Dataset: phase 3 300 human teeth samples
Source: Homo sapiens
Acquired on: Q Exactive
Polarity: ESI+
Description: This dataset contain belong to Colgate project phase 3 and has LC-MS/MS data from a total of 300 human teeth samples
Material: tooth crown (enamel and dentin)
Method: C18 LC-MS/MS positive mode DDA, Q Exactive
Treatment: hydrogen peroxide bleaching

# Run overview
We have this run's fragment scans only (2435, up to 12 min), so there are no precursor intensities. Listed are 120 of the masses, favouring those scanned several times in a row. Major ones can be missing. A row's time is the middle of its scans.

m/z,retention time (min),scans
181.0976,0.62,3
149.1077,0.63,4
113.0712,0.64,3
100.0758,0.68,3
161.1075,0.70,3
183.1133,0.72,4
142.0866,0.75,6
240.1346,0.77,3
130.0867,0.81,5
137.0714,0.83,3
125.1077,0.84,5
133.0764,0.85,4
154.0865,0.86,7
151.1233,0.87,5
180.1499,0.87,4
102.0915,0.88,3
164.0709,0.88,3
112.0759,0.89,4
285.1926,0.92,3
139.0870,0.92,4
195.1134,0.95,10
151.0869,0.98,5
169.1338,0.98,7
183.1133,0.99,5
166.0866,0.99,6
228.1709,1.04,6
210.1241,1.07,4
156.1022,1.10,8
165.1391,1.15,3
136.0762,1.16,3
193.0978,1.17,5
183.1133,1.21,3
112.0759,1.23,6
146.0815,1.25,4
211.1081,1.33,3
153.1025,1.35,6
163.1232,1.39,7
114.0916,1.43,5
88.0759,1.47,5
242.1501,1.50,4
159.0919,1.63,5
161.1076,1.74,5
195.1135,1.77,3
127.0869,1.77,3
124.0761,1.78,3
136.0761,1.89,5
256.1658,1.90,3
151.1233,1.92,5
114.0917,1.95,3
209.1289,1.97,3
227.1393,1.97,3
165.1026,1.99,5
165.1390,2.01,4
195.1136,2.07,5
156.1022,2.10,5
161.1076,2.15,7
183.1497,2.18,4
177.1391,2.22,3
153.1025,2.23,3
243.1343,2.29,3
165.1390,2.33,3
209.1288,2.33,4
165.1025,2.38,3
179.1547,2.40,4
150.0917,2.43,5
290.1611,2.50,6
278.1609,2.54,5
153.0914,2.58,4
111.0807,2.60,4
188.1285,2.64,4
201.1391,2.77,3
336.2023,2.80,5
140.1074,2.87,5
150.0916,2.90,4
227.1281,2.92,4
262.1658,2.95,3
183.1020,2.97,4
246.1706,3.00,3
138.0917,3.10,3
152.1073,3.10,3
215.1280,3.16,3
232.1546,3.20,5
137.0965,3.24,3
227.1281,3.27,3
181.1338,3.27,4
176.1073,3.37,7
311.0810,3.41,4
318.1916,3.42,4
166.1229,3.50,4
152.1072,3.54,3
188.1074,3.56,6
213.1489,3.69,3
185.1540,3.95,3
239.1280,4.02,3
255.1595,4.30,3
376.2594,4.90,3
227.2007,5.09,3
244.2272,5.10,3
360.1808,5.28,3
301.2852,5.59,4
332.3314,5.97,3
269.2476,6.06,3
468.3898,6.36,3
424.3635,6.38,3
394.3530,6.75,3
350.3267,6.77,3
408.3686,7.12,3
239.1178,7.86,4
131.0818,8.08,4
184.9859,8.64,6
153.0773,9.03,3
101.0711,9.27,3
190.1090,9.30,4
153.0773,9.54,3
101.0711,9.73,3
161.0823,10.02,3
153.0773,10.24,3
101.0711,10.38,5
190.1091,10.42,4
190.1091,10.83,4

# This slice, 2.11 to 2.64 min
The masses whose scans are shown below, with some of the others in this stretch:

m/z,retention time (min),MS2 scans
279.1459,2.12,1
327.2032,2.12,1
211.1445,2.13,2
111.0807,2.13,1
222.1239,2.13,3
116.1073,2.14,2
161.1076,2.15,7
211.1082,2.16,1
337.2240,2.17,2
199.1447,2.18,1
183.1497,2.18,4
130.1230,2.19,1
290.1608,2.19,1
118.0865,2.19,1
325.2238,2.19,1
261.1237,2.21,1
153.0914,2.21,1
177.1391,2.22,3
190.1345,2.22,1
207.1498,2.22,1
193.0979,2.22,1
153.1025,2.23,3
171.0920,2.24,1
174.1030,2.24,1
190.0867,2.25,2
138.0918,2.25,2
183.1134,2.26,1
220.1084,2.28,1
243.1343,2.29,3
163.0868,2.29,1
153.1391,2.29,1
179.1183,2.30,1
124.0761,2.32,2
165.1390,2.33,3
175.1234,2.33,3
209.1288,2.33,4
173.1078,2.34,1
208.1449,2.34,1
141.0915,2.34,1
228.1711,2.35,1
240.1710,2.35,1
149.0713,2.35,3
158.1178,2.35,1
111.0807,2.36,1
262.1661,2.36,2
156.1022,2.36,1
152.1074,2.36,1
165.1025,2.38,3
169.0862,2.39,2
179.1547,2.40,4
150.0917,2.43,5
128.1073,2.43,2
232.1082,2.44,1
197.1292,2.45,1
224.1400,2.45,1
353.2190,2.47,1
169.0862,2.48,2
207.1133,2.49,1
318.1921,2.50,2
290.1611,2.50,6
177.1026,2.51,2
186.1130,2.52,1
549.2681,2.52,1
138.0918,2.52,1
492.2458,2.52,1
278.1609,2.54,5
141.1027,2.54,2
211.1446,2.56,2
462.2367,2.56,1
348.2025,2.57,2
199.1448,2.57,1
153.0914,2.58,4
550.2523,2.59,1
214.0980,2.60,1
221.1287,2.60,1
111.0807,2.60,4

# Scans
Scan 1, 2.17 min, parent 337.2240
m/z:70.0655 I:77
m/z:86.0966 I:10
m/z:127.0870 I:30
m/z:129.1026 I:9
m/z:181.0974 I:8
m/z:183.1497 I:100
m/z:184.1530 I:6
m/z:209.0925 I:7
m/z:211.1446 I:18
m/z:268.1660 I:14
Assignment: Best ion formula, uncertain: C17H29N4O3+. This ion alone may not settle the call.
Fragment ions: 70.0655: C4H8N+ | 86.0966: C5H12N+ | 127.0870: C6H11N2O+ | 129.1026: C6H13N2O+ | 181.0974: C9H13N2O2+ | 183.1497: C10H19N2O+ | 209.0925: C10H13N2O3+ | 211.1446: C11H19N2O2+ | 268.1660: C13H22N3O3+ (loss of C4H7N)

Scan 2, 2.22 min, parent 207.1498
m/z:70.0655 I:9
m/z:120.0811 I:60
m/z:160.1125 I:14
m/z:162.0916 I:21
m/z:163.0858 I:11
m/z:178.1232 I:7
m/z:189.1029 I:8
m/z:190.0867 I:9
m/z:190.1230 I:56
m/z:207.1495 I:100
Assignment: Likely formula C12H18N2O ([M+H]+, ion C12H19N2O+).
Chance of each structure for C12H18N2O [M+H]+: N-[4-(2-aminoethyl)phenyl]butanamide, CCCC(=O)Nc1ccc(CCN)cc1 (0.26) | not listed (0.74)
Fragment ions: 70.0655: C4H8N+ | 120.0811: C8H10N+ (loss of C4H9NO) | 160.1125: C11H14N+ (loss of CH5NO) | 162.0916: C10H12NO+ (loss of C2H7N) | 178.1232: C11H16NO+ (loss of CH3N) | 190.1230: C12H16NO+ (loss of NH3) | 207.1495: C12H19N2O+ (precursor)

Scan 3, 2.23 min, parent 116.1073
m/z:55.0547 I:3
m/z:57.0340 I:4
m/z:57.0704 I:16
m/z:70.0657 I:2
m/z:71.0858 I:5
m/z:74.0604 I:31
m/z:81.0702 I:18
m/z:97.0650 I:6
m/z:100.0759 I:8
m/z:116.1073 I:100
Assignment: Ion formula C6H14NO+; adduct and structure open.
Fragment ions: 55.0547: C4H7+ (loss of C2H7NO) | 57.0340: C3H5O+ (loss of C3H9N) | 57.0704: C4H9+ (loss of C2H5NO) | 70.0657: C4H8N+ (loss of C2H6O) | 71.0858: C5H11+ (loss of CH3NO) | 74.0604: C3H8NO+ (loss of C3H6) | 81.0702: C6H9+ (loss of H2O + NH3) | 100.0759: C5H10NO+ (loss of CH4) | 116.1073: C6H14NO+ (precursor)

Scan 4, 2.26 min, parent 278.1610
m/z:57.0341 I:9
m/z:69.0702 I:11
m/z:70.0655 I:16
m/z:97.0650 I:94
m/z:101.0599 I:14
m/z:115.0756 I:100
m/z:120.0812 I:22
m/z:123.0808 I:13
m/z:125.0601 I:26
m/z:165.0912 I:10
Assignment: Ion formula C12H24NO6+; adduct and structure open.
Fragment ions: 57.0341: C3H5O+ | 69.0702: C5H9+ | 97.0650: C6H9O+ | 101.0599: C5H9O2+ | 115.0756: C6H11O2+ | 123.0808: C8H11O+ | 125.0601: C7H9O2+ | 165.0912: C10H13O2+

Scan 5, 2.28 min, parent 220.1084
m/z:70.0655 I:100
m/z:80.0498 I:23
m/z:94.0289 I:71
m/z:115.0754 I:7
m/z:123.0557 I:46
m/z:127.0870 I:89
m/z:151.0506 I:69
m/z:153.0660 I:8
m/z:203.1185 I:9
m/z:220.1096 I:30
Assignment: Likely formula C11H13N3O2 ([M+H]+, ion C11H14N3O2+). Likely class: Carboxylic acids and derivatives.
Chance of each structure for C11H13N3O2 [M+H]+: O=C(c1ccc[nH]1)N1CC(=O)N(C2CC2)C1 (in silico) (0.13) | not listed (0.87)
Fragment ions: 70.0655: C4H8N+ | 80.0498: C5H6N+ | 94.0289: C5H4NO+ | 115.0754: C6H11O2+ | 123.0557: C6H7N2O+ (loss of C5H7NO) | 127.0870: C6H11N2O+ (loss of C5H3NO) | 151.0506: C7H7N2O2+ (loss of C4H7N) | 153.0660: C7H9N2O2+ (loss of C4H5N) | 220.1096: C11H14N3O2+ (precursor)

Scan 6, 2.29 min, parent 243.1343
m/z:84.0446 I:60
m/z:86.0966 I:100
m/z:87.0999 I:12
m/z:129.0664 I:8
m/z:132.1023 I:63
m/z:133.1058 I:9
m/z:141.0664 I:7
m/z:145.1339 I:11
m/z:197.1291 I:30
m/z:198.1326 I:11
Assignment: Level 3: related to the [M+H]+ ion of Pyroglutamylvaline, CC(C)C(NC(=O)C1CCC(=O)N1)C(=O)O, with +CH2 (+14.0157 Da). Formula C11H18N2O4, [M+H]+. Most simply one more CH2 (methylated form or homolog), position undetermined. The scaffold is a hypothesis.
Fragment ions: 84.0446: C4H6NO+ | 86.0966: C5H12N+ | 129.0664: C5H9N2O2+ | 132.1023: C6H14NO2+ | 197.1291: C10H17N2O2+ (loss of CH2O2)

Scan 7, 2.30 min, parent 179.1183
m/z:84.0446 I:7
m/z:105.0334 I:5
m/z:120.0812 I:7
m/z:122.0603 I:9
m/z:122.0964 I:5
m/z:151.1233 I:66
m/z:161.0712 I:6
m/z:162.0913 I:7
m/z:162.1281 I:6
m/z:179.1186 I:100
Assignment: Best ion formula, uncertain: C10H15N2O+.
Fragment ions: 84.0446: C4H6NO+ (loss of C6H9N) | 105.0334: C7H5O+ (loss of C3H10N2) | 120.0812: C8H10N+ (loss of C2H5NO) | 122.0603: C7H8NO+ (loss of C3H7N) | 122.0964: C8H12N+ (loss of C2H3NO) | 151.1233: C9H15N2+ (loss of CO) | 162.0913: C10H12NO+ (loss of NH3) | 179.1186: C10H15N2O+ (precursor)

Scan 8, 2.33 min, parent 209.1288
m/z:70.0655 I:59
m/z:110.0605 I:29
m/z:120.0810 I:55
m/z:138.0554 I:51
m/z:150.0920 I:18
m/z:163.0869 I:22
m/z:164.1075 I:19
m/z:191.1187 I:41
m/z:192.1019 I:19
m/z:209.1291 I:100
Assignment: Ion formula C11H17N2O2+; adduct and structure open.
Fragment ions: 70.0655: C4H8N+ | 110.0605: C6H8NO+ (loss of C5H9NO) | 120.0810: C8H10N+ (loss of C3H7NO2) | 138.0554: C7H8NO2+ (loss of C4H9N) | 150.0920: C9H12NO+ (loss of C2H5NO) | 163.0869: C9H11N2O+ (loss of C2H6O) | 164.1075: C10H14NO+ (loss of CH3NO) | 191.1187: C11H15N2O+ (loss of H2O) | 192.1019: C11H14NO2+ (loss of NH3) | 209.1291: C11H17N2O2+ (precursor)

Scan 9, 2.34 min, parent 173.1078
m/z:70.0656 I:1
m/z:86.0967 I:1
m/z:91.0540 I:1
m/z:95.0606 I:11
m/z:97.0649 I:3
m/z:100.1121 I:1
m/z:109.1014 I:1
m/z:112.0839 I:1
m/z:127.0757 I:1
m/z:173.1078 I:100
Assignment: Ion formula C11H13N2+; adduct and structure open.
Fragment ions: 70.0656: C4H8N+ | 91.0540: C7H7+ (loss of C4H6N2) | 95.0606: C5H7N2+ (loss of C6H6) | 173.1078: C11H13N2+ (precursor)

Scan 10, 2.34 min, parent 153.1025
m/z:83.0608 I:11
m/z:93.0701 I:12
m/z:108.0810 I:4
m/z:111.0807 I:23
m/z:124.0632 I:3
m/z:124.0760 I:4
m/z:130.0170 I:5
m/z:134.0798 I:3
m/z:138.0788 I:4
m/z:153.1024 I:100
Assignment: Ion formula C8H13N2O+; adduct and structure open.
Fragment ions: 83.0608: C4H7N2+ (loss of C4H6O) | 93.0701: C7H9+ (loss of CH4N2O) | 108.0810: C7H10N+ (loss of CH3NO) | 111.0807: C7H11O+ (loss of CH2N2) | 124.0632: C6H8N2O+• | 124.0760: C7H10NO+ (loss of CH3N) | 138.0788: C7H10N2O+• | 153.1024: C8H13N2O+ (precursor)

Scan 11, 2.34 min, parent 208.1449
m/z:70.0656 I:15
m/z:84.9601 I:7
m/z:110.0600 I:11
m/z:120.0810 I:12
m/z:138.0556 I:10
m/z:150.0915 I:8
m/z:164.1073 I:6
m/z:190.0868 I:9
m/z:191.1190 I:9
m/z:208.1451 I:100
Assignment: Best ion formula, uncertain: C11H18N3O+.
Chance of each structure for C11H17N3O [M+H]+: 3-(aminomethyl)-6-piperidin-3-yl-1H-pyridin-2-one, NCc1ccc(C2CCCNC2)[nH]c1=O (0.15) | not listed (0.85)
Fragment ions: 70.0656: C4H8N+ | 110.0600: C6H8NO+ (loss of C5H10N2) | 120.0810: C8H10N+ (loss of C3H8N2O) | 150.0915: C9H12NO+ (loss of C2H6N2) | 164.1073: C10H14NO+ (loss of CH4N2) | 191.1190: C11H15N2O+ (loss of NH3) | 208.1451: C11H18N3O+ (precursor)

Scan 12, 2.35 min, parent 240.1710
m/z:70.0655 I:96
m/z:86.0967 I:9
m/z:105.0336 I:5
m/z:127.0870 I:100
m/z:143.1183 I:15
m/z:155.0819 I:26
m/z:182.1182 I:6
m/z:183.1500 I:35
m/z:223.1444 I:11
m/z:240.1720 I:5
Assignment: Ion formula C12H22N3O2+; adduct and structure open. Likely class: Carboxylic acids and derivatives.
Fragment ions: 70.0655: C4H8N+ | 86.0967: C5H12N+ | 105.0336: C7H5O+ | 127.0870: C6H11N2O+ | 143.1183: C7H15N2O+ (loss of C5H7NO) | 155.0819: C7H11N2O2+ (loss of C5H11N) | 182.1182: C10H16NO2+ (loss of C2H6N2) | 183.1500: C10H19N2O+ (loss of C2H3NO) | 223.1444: C12H19N2O2+ (loss of NH3) | 240.1720: C12H22N3O2+ (precursor)

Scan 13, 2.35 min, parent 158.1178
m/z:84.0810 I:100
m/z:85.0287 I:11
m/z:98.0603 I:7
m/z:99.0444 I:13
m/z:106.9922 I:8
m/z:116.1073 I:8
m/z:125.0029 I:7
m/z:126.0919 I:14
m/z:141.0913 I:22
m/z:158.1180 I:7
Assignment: Ion formula C8H16NO2+; adduct and structure open.
Fragment ions: 84.0810: C5H10N+ (loss of C3H6O2) | 85.0287: C4H5O2+ (loss of C4H11N) | 98.0603: C5H8NO+ (loss of C3H8O) | 99.0444: C5H7O2+ (loss of C3H9N) | 116.1073: C6H14NO+ (loss of C2H2O) | 126.0919: C7H12NO+ (loss of CH4O) | 141.0913: C8H13O2+ (loss of NH3) | 158.1180: C8H16NO2+ (precursor)

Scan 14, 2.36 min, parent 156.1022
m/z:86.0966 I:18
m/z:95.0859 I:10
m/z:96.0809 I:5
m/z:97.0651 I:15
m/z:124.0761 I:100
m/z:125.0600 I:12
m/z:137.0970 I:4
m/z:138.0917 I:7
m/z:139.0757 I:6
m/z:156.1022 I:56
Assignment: Likely formula C8H13NO2 ([M+H]+, ion C8H14NO2+).
Fragment ions: 86.0966: C5H12N+ (loss of C3H2O2) | 95.0859: C7H11+ (loss of CH3NO2) | 96.0809: C6H10N+ (loss of C2H4O2) | 97.0651: C6H9O+ (loss of C2H5NO) | 124.0761: C7H10NO+ (loss of CH4O) | 125.0600: C7H9O2+ (loss of CH5N) | 138.0917: C8H12NO+ (loss of H2O) | 139.0757: C8H11O2+ (loss of NH3) | 156.1022: C8H14NO2+ (precursor)

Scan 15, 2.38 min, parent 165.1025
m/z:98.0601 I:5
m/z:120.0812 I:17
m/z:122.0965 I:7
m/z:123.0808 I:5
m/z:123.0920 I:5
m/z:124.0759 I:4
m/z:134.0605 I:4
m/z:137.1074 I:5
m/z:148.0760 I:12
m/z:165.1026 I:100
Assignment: Ion formula C9H13N2O+; adduct and structure open.
Fragment ions: 98.0601: C5H8NO+ (loss of C4H5N) | 120.0812: C8H10N+ (loss of CH3NO) | 122.0965: C8H12N+ (loss of HNCO) | 123.0808: C8H11O+ (loss of CH2N2) | 123.0920: C7H11N2+ (loss of C2H2O) | 124.0759: C7H10NO+ (loss of C2H3N) | 134.0605: C8H8NO+ (loss of CH5N) | 137.1074: C8H13N2+ (loss of CO) | 148.0760: C9H10NO+ (loss of NH3) | 165.1026: C9H13N2O+ (precursor)

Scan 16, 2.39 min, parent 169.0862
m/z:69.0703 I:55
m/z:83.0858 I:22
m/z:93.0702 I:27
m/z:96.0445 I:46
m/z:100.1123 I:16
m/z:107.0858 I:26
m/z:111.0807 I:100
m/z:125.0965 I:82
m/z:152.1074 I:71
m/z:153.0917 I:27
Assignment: Ion formula C9H13O3+; adduct and structure open.
Fragment ions: 69.0703: C5H9+ | 83.0858: C6H11+ (loss of C3H2O3) | 93.0702: C7H9+ (loss of C2H4O3) | 107.0858: C8H11+ (loss of CH2O3) | 111.0807: C7H11O+ (loss of C2H2O2) | 125.0965: C8H13O+ (loss of CO2)

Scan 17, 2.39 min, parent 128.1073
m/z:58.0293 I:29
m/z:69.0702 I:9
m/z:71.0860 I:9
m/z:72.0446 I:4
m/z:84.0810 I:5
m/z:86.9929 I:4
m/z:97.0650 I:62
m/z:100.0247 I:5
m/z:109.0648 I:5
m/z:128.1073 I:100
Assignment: Ion formula C7H14NO+; adduct and structure open.
Fragment ions: 58.0293: C2H4NO+ (loss of C5H10) | 69.0702: C5H9+ (loss of C2H5NO) | 71.0860: C5H11+ (loss of C2H3NO) | 72.0446: C3H6NO+ (loss of C4H8) | 84.0810: C5H10N+ (loss of C2H4O) | 97.0650: C6H9O+ (loss of CH5N) | 128.1073: C7H14NO+ (precursor)

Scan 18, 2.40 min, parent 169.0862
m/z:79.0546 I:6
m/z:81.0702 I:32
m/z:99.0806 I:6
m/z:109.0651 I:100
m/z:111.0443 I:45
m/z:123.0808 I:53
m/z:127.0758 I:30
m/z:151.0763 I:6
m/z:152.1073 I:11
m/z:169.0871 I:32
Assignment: Ion formula C9H13O3+; adduct and structure open.
Fragment ions: 79.0546: C6H7+ (loss of C3H6O3) | 81.0702: C6H9+ (loss of C3H4O3) | 99.0806: C6H11O+ (loss of C3H2O2) | 109.0651: C7H9O+ (loss of C2H4O2) | 111.0443: C6H7O2+ (loss of C3H6O) | 123.0808: C8H11O+ (loss of CH2O2) | 127.0758: C7H11O2+ (loss of C2H2O) | 151.0763: C9H11O2+ (loss of H2O) | 169.0871: C9H13O3+ (precursor)

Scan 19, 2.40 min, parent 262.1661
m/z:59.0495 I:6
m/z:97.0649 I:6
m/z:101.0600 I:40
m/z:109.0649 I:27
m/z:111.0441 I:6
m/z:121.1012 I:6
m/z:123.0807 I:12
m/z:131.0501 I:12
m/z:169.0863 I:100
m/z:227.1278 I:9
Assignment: Likely formula C12H20O5 ([M+NH4]+, ion C12H24NO5+).
Fragment ions: 59.0495: C3H7O+ | 97.0649: C6H9O+ | 101.0600: C5H9O2+ | 109.0649: C7H9O+ | 111.0441: C6H7O2+ | 121.1012: C9H13+ | 123.0807: C8H11O+ | 131.0501: C9H7O+ | 169.0863: C9H13O3+ | 227.1278: C12H19O4+ (loss of H2O + NH3)

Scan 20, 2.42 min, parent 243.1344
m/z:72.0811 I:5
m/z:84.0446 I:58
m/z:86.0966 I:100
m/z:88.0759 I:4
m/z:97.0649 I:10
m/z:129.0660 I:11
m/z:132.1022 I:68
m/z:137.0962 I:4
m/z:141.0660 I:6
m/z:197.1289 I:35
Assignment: Likely formula C11H18N2O4 ([M+H]+, ion C11H19N2O4+). Likely class: Carboxylic acids and derivatives.
Chance of each structure for C11H18N2O4 [M+H]+: Pyroglutamylleucine, CC(C)CC(NC(=O)C1CCC(=O)N1)C(=O)O (0.13) | CC(C)CC1NC(=O)C(CCC(=O)O)NC1=O (0.03) | not listed (0.84)
Fragment ions: 72.0811: C4H10N+ | 84.0446: C4H6NO+ | 86.0966: C5H12N+ | 97.0649: C6H9O+ | 129.0660: C5H9N2O2+ | 132.1022: C6H14NO2+ | 141.0660: C6H9N2O2+ | 197.1289: C10H17N2O2+ (loss of CH2O2)

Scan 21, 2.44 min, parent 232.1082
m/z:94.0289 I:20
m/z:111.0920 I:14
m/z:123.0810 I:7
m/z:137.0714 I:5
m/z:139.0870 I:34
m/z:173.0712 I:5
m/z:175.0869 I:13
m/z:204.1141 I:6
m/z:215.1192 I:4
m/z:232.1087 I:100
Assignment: Likely formula C12H13N3O2 ([M+H]+, ion C12H14N3O2+).
Fragment ions: 94.0289: C5H4NO+ | 111.0920: C6H11N2+ | 123.0810: C8H11O+ | 137.0714: C7H9N2O+ (loss of C5H5NO) | 139.0870: C7H11N2O+ (loss of C5H3NO) | 173.0712: C10H9N2O+ (loss of C2H5NO) | 175.0869: C10H11N2O+ (loss of C2H3NO) | 204.1141: C11H14N3O+ (loss of CO) | 232.1087: C12H14N3O2+ (precursor)

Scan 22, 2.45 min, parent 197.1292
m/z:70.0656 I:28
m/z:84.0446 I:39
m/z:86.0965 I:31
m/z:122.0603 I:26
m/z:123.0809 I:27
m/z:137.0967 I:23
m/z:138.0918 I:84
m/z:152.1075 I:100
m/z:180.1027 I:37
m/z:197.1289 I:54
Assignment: Ion formula C10H17N2O2+; adduct and structure open.
Fragment ions: 70.0656: C4H8N+ | 84.0446: C4H6NO+ | 86.0965: C5H12N+ | 122.0603: C7H8NO+ (loss of C3H9NO) | 123.0809: C8H11O+ (loss of C2H6N2O) | 137.0967: C9H13O+ (loss of CH4N2O) | 138.0918: C8H12NO+ (loss of C2H5NO) | 152.1075: C9H14NO+ (loss of CH3NO) | 180.1027: C10H14NO2+ (loss of NH3) | 197.1289: C10H17N2O2+ (precursor)

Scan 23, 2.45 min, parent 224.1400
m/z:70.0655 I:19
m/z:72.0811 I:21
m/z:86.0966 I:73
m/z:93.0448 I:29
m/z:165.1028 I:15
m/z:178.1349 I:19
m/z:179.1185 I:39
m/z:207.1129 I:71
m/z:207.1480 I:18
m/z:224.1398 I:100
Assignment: Likely formula C11H17N3O2 ([M+H]+, ion C11H18N3O2+).
Fragment ions: 70.0655: C4H8N+ | 72.0811: C4H10N+ | 86.0966: C5H12N+ | 93.0448: C5H5N2+ | 165.1028: C9H13N2O+ (loss of C2H5NO) | 178.1349: C10H16N3+ (loss of CH2O2) | 179.1185: C10H15N2O+ (loss of CH3NO) | 207.1129: C11H15N2O2+ (loss of NH3) | 224.1398: C11H18N3O2+ (precursor)

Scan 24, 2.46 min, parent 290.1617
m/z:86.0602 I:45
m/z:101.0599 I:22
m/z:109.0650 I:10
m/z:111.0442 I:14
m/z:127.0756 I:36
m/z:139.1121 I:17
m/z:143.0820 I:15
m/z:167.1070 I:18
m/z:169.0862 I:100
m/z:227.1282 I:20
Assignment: Ion formula C13H24NO6+; adduct and structure open.
Fragment ions: 101.0599: C5H9O2+ | 109.0650: C7H9O+ | 111.0442: C6H7O2+ | 127.0756: C7H11O2+ | 139.1121: C9H15O+ | 167.1070: C10H15O2+ | 169.0862: C9H13O3+ | 227.1282: C12H19O4+ (loss of CH5NO2)

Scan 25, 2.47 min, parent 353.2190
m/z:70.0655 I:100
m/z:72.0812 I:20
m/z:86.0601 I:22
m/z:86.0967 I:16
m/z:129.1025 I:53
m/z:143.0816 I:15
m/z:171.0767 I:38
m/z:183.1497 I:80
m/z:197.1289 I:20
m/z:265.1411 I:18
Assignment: Likely formula C17H28N4O4 ([M+H]+, ion C17H29N4O4+). Likely class: Carboxylic acids and derivatives.
Fragment ions: 70.0655: C4H8N+ | 72.0812: C4H10N+ | 86.0601: C4H8NO+ | 86.0967: C5H12N+ | 129.1025: C6H13N2O+ | 143.0816: C6H11N2O2+ | 171.0767: C7H11N2O3+ | 183.1497: C10H19N2O+ | 197.1289: C10H17N2O2+

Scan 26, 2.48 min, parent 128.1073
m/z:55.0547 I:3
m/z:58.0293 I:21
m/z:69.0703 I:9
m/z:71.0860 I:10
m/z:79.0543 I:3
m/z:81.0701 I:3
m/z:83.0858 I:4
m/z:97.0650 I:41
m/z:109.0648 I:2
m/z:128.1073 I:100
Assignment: Ion formula C7H14NO+; adduct and structure open.
Fragment ions: 55.0547: C4H7+ (loss of C3H7NO) | 58.0293: C2H4NO+ (loss of C5H10) | 69.0703: C5H9+ (loss of C2H5NO) | 71.0860: C5H11+ (loss of C2H3NO) | 79.0543: C6H7+ | 81.0701: C6H9+ (loss of CH5NO) | 83.0858: C6H11+ (loss of CH3NO) | 97.0650: C6H9O+ (loss of CH5N) | 128.1073: C7H14NO+ (precursor)

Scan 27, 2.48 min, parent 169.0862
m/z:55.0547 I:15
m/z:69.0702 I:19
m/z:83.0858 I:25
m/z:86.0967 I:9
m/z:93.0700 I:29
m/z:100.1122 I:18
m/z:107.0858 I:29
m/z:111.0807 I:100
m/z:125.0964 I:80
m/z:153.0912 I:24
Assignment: Ion formula C9H13O3+; adduct and structure open.
Fragment ions: 55.0547: C4H7+ | 69.0702: C5H9+ | 83.0858: C6H11+ (loss of C3H2O3) | 93.0700: C7H9+ (loss of C2H4O3) | 107.0858: C8H11+ (loss of CH2O3) | 111.0807: C7H11O+ (loss of C2H2O2) | 125.0964: C8H13O+ (loss of CO2)

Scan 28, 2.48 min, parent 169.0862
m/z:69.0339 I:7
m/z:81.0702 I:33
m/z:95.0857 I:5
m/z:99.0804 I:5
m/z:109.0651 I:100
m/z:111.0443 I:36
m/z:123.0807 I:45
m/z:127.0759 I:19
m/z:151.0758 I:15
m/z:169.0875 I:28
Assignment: Ion formula C9H13O3+; adduct and structure open.
Fragment ions: 69.0339: C4H5O+ | 81.0702: C6H9+ (loss of C3H4O3) | 95.0857: C7H11+ (loss of C2H2O3) | 99.0804: C6H11O+ (loss of C3H2O2) | 109.0651: C7H9O+ (loss of C2H4O2) | 111.0443: C6H7O2+ (loss of C3H6O) | 123.0807: C8H11O+ (loss of CH2O2) | 127.0759: C7H11O2+ (loss of C2H2O) | 151.0758: C9H11O2+ (loss of H2O) | 169.0875: C9H13O3+ (precursor)

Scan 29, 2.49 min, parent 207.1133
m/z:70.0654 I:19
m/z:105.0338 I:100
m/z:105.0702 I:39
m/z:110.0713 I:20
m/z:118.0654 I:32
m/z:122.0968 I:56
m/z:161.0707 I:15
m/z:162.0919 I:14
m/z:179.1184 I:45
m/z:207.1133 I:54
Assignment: Appears at about the same time as scan 23, and the two masses fit one molecule, C11H17N3O2, as [M+H]+ there and [M+H-NH3]+ here. The ion is then C11H15N2O2+.
Fragment ions: 70.0654: C4H8N+ | 105.0338: C7H5O+ | 105.0702: C8H9+ | 118.0654: C8H8N+ (loss of C3H7NO2) | 122.0968: C8H12N+ (loss of C3H3NO2) | 161.0707: C9H9N2O+ (loss of C2H6O) | 162.0919: C10H12NO+ (loss of CH3NO) | 179.1184: C10H15N2O+ (loss of CO) | 207.1133: C11H15N2O2+ (precursor)

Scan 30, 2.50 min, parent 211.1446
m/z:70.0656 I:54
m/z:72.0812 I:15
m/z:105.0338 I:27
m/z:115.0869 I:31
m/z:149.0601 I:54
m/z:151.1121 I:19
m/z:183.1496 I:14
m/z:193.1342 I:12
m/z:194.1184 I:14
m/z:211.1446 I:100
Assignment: Likely formula C11H18N2O2 ([M+H]+, ion C11H19N2O2+).
Chance of each structure for C11H18N2O2 [M+H]+: Cyclo(proline-leucine), CC(C)CC1NC(=O)C2CCCN2C1=O (0.45) | CCCC=CC(=O)NC1CCCNC1=O (in silico) (0.03) | not listed (0.52)
Fragment ions: 70.0656: C4H8N+ | 72.0812: C4H10N+ | 105.0338: C7H5O+ | 115.0869: C5H11N2O+ (loss of C6H8O) | 151.1121: C10H15O+ (loss of CH4N2O) | 183.1496: C10H19N2O+ (loss of CO) | 193.1342: C11H17N2O+ (loss of H2O) | 194.1184: C11H16NO2+ (loss of NH3) | 211.1446: C11H19N2O2+ (precursor)

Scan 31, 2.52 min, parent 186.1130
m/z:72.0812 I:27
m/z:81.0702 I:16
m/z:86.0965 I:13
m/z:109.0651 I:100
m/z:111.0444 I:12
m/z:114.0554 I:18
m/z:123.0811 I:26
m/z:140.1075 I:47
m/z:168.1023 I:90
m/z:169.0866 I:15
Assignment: Likely formula C9H15NO3 ([M+H]+, ion C9H16NO3+).
Chance of each structure for C9H15NO3 [M+H]+: 2-[1-(2-amino-2-oxoethyl)cyclopentyl]acetic acid, NC(=O)CC1(CC(=O)O)CCCC1 (0.15) | not listed (0.85)
Fragment ions: 72.0812: C4H10N+ | 81.0702: C6H9+ | 86.0965: C5H12N+ | 109.0651: C7H9O+ (loss of C2H7NO2) | 111.0444: C6H7O2+ (loss of C3H9NO) | 114.0554: C5H8NO2+ (loss of C4H8O) | 123.0811: C8H11O+ (loss of CH5NO2) | 140.1075: C8H14NO+ (loss of CH2O2) | 168.1023: C9H14NO2+ (loss of H2O) | 169.0866: C9H13O3+ (loss of NH3)

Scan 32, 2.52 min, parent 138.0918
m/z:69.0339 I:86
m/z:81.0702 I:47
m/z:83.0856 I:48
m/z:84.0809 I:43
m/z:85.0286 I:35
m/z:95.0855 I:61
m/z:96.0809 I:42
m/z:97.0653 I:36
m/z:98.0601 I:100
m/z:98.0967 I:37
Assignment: Ion formula C8H12NO+; adduct and structure open.
Fragment ions: 69.0339: C4H5O+ (loss of C4H7N) | 81.0702: C6H9+ (loss of C2H3NO) | 83.0856: C6H11+ (loss of C2HNO) | 84.0809: C5H10N+ (loss of C3H2O) | 95.0855: C7H11+ (loss of HNCO) | 96.0809: C6H10N+ (loss of C2H2O) | 97.0653: C6H9O+ (loss of C2H3N) | 98.0601: C5H8NO+ (loss of C3H4)

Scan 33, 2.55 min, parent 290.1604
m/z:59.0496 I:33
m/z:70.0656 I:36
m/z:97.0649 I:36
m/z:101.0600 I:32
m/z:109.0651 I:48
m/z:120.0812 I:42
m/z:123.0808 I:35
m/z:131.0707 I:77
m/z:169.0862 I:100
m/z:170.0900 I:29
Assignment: Ion formula C13H24NO6+; adduct and structure open.
Fragment ions: 59.0496: C3H7O+ | 97.0649: C6H9O+ | 101.0600: C5H9O2+ | 109.0651: C7H9O+ | 123.0808: C8H11O+ | 131.0707: C6H11O3+ | 169.0862: C9H13O3+

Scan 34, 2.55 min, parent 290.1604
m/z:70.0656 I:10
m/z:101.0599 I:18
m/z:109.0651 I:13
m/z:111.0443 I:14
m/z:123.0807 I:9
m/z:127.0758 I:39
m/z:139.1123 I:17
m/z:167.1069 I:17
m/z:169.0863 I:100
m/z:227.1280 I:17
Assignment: Likely formula C13H20O6 ([M+NH4]+, ion C13H24NO6+).
Chance of each structure for C13H20O6 [M+NH4]+: 6,8-dioxotridecanedioic acid, O=C(O)CCCCC(=O)CC(=O)CCCCC(=O)O (0.05) | CCC1CC(=O)OC(C)CC(=O)OC(C)CC(=O)O1 (0.03) | CC(C)(CC(=O)CC(=O)CC(C)(C)C(=O)O)C(=O)O (in silico) (0.03) | not listed (0.89)
Fragment ions: 101.0599: C5H9O2+ | 109.0651: C7H9O+ | 111.0443: C6H7O2+ | 123.0807: C8H11O+ | 127.0758: C7H11O2+ | 139.1123: C9H15O+ | 167.1069: C10H15O2+ | 169.0863: C9H13O3+ | 227.1280: C12H19O4+ (loss of CH5NO2)

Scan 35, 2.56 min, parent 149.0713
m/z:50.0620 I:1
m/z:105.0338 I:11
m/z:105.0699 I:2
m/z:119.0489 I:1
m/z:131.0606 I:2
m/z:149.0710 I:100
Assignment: Likely formula C8H8N2O ([M+H]+, ion C8H9N2O+).
Fragment ions: 105.0338: C7H5O+ (loss of CH4N2) | 131.0606: C8H7N2+ (loss of H2O) | 149.0710: C8H9N2O+ (precursor)

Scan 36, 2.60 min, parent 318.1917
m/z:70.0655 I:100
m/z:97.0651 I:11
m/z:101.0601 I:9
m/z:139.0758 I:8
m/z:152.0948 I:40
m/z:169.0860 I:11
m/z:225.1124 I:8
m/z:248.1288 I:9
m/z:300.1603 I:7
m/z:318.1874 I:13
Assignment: Ion formula C15H28NO6+; adduct and structure open.
Fragment ions: 97.0651: C6H9O+ | 101.0601: C5H9O2+ | 139.0758: C8H11O2+ | 169.0860: C9H13O3+ | 225.1124: C12H17O4+ | 248.1288: C14H18NO3+

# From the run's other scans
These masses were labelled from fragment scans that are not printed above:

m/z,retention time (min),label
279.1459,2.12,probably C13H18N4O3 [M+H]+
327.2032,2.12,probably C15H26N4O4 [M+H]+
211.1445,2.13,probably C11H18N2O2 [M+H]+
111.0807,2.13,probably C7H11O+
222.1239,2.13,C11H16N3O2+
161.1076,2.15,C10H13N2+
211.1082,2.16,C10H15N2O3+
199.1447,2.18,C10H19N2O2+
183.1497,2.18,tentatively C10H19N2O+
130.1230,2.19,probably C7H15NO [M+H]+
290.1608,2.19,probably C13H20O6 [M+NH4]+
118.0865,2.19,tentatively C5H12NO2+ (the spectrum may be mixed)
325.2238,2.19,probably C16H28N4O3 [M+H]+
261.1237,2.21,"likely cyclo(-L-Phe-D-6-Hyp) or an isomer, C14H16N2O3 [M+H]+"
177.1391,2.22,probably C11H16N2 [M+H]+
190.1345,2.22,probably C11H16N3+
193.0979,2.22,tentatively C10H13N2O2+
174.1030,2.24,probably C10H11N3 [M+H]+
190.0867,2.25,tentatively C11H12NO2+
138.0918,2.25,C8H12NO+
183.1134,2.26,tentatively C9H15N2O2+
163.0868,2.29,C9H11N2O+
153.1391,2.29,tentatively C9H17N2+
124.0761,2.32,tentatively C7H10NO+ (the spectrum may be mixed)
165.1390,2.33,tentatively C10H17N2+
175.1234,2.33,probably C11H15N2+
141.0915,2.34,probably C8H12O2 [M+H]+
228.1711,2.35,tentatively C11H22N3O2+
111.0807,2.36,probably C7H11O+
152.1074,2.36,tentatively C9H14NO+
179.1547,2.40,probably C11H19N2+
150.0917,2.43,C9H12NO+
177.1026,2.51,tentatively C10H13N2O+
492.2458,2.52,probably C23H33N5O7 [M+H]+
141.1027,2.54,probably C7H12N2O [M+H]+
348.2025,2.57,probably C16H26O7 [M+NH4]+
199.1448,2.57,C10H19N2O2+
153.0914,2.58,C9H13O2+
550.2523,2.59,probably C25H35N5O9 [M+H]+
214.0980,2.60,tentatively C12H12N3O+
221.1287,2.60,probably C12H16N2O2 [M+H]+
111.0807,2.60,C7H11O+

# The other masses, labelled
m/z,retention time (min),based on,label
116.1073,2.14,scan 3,C6H14NO+
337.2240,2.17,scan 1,tentatively C17H29N4O3+
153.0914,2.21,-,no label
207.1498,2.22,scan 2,probably C12H18N2O [M+H]+
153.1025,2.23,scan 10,C8H13N2O+
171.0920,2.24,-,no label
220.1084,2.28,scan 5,probably C11H13N3O2 [M+H]+
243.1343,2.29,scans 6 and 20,probably C11H18N2O4 [M+H]+
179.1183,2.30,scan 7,tentatively C10H15N2O+
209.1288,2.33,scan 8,C11H17N2O2+
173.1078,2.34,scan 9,C11H13N2+
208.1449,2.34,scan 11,tentatively C11H18N3O+
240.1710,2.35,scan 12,C12H22N3O2+
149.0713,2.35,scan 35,probably C8H8N2O [M+H]+
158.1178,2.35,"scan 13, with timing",probably [M+NH4]+ of the molecule that gives 141.0915 (C8H12O2)
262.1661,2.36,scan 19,probably C12H20O5 [M+NH4]+
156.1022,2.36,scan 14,probably C8H13NO2 [M+H]+
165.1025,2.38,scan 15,C9H13N2O+
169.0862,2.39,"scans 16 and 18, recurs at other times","C9H13O3+ (perhaps background, or a peak's tail)"
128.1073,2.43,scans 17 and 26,C7H14NO+
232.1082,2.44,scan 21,probably C12H13N3O2 [M+H]+
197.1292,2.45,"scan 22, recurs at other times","C10H17N2O2+ (perhaps background, or a peak's tail)"
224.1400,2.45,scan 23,probably C11H17N3O2 [M+H]+
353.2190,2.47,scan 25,probably C17H28N4O4 [M+H]+
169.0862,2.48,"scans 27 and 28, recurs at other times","C9H13O3+ (perhaps background, or a peak's tail)"
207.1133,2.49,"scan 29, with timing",probably [M+H-NH3]+ of the molecule that gives 224.1400 (C11H17N3O2)
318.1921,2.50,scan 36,C15H28NO6+
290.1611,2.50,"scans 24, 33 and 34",probably C13H20O6 [M+NH4]+
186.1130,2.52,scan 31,probably C9H15NO3 [M+H]+
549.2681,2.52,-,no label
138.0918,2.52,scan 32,C8H12NO+
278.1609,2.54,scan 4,C12H24NO6+
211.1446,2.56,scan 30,probably C11H18N2O2 [M+H]+
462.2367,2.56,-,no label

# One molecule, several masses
- At 2.34 min, 2 masses probably come from one molecule, C8H12O2: 141.0915 [M+H]+ and 158.1178 [M+NH4]+.
- At 2.45 min, 2 masses probably come from one molecule, C11H17N3O2: 224.1400 [M+H]+ and 207.1133 [M+H-NH3]+.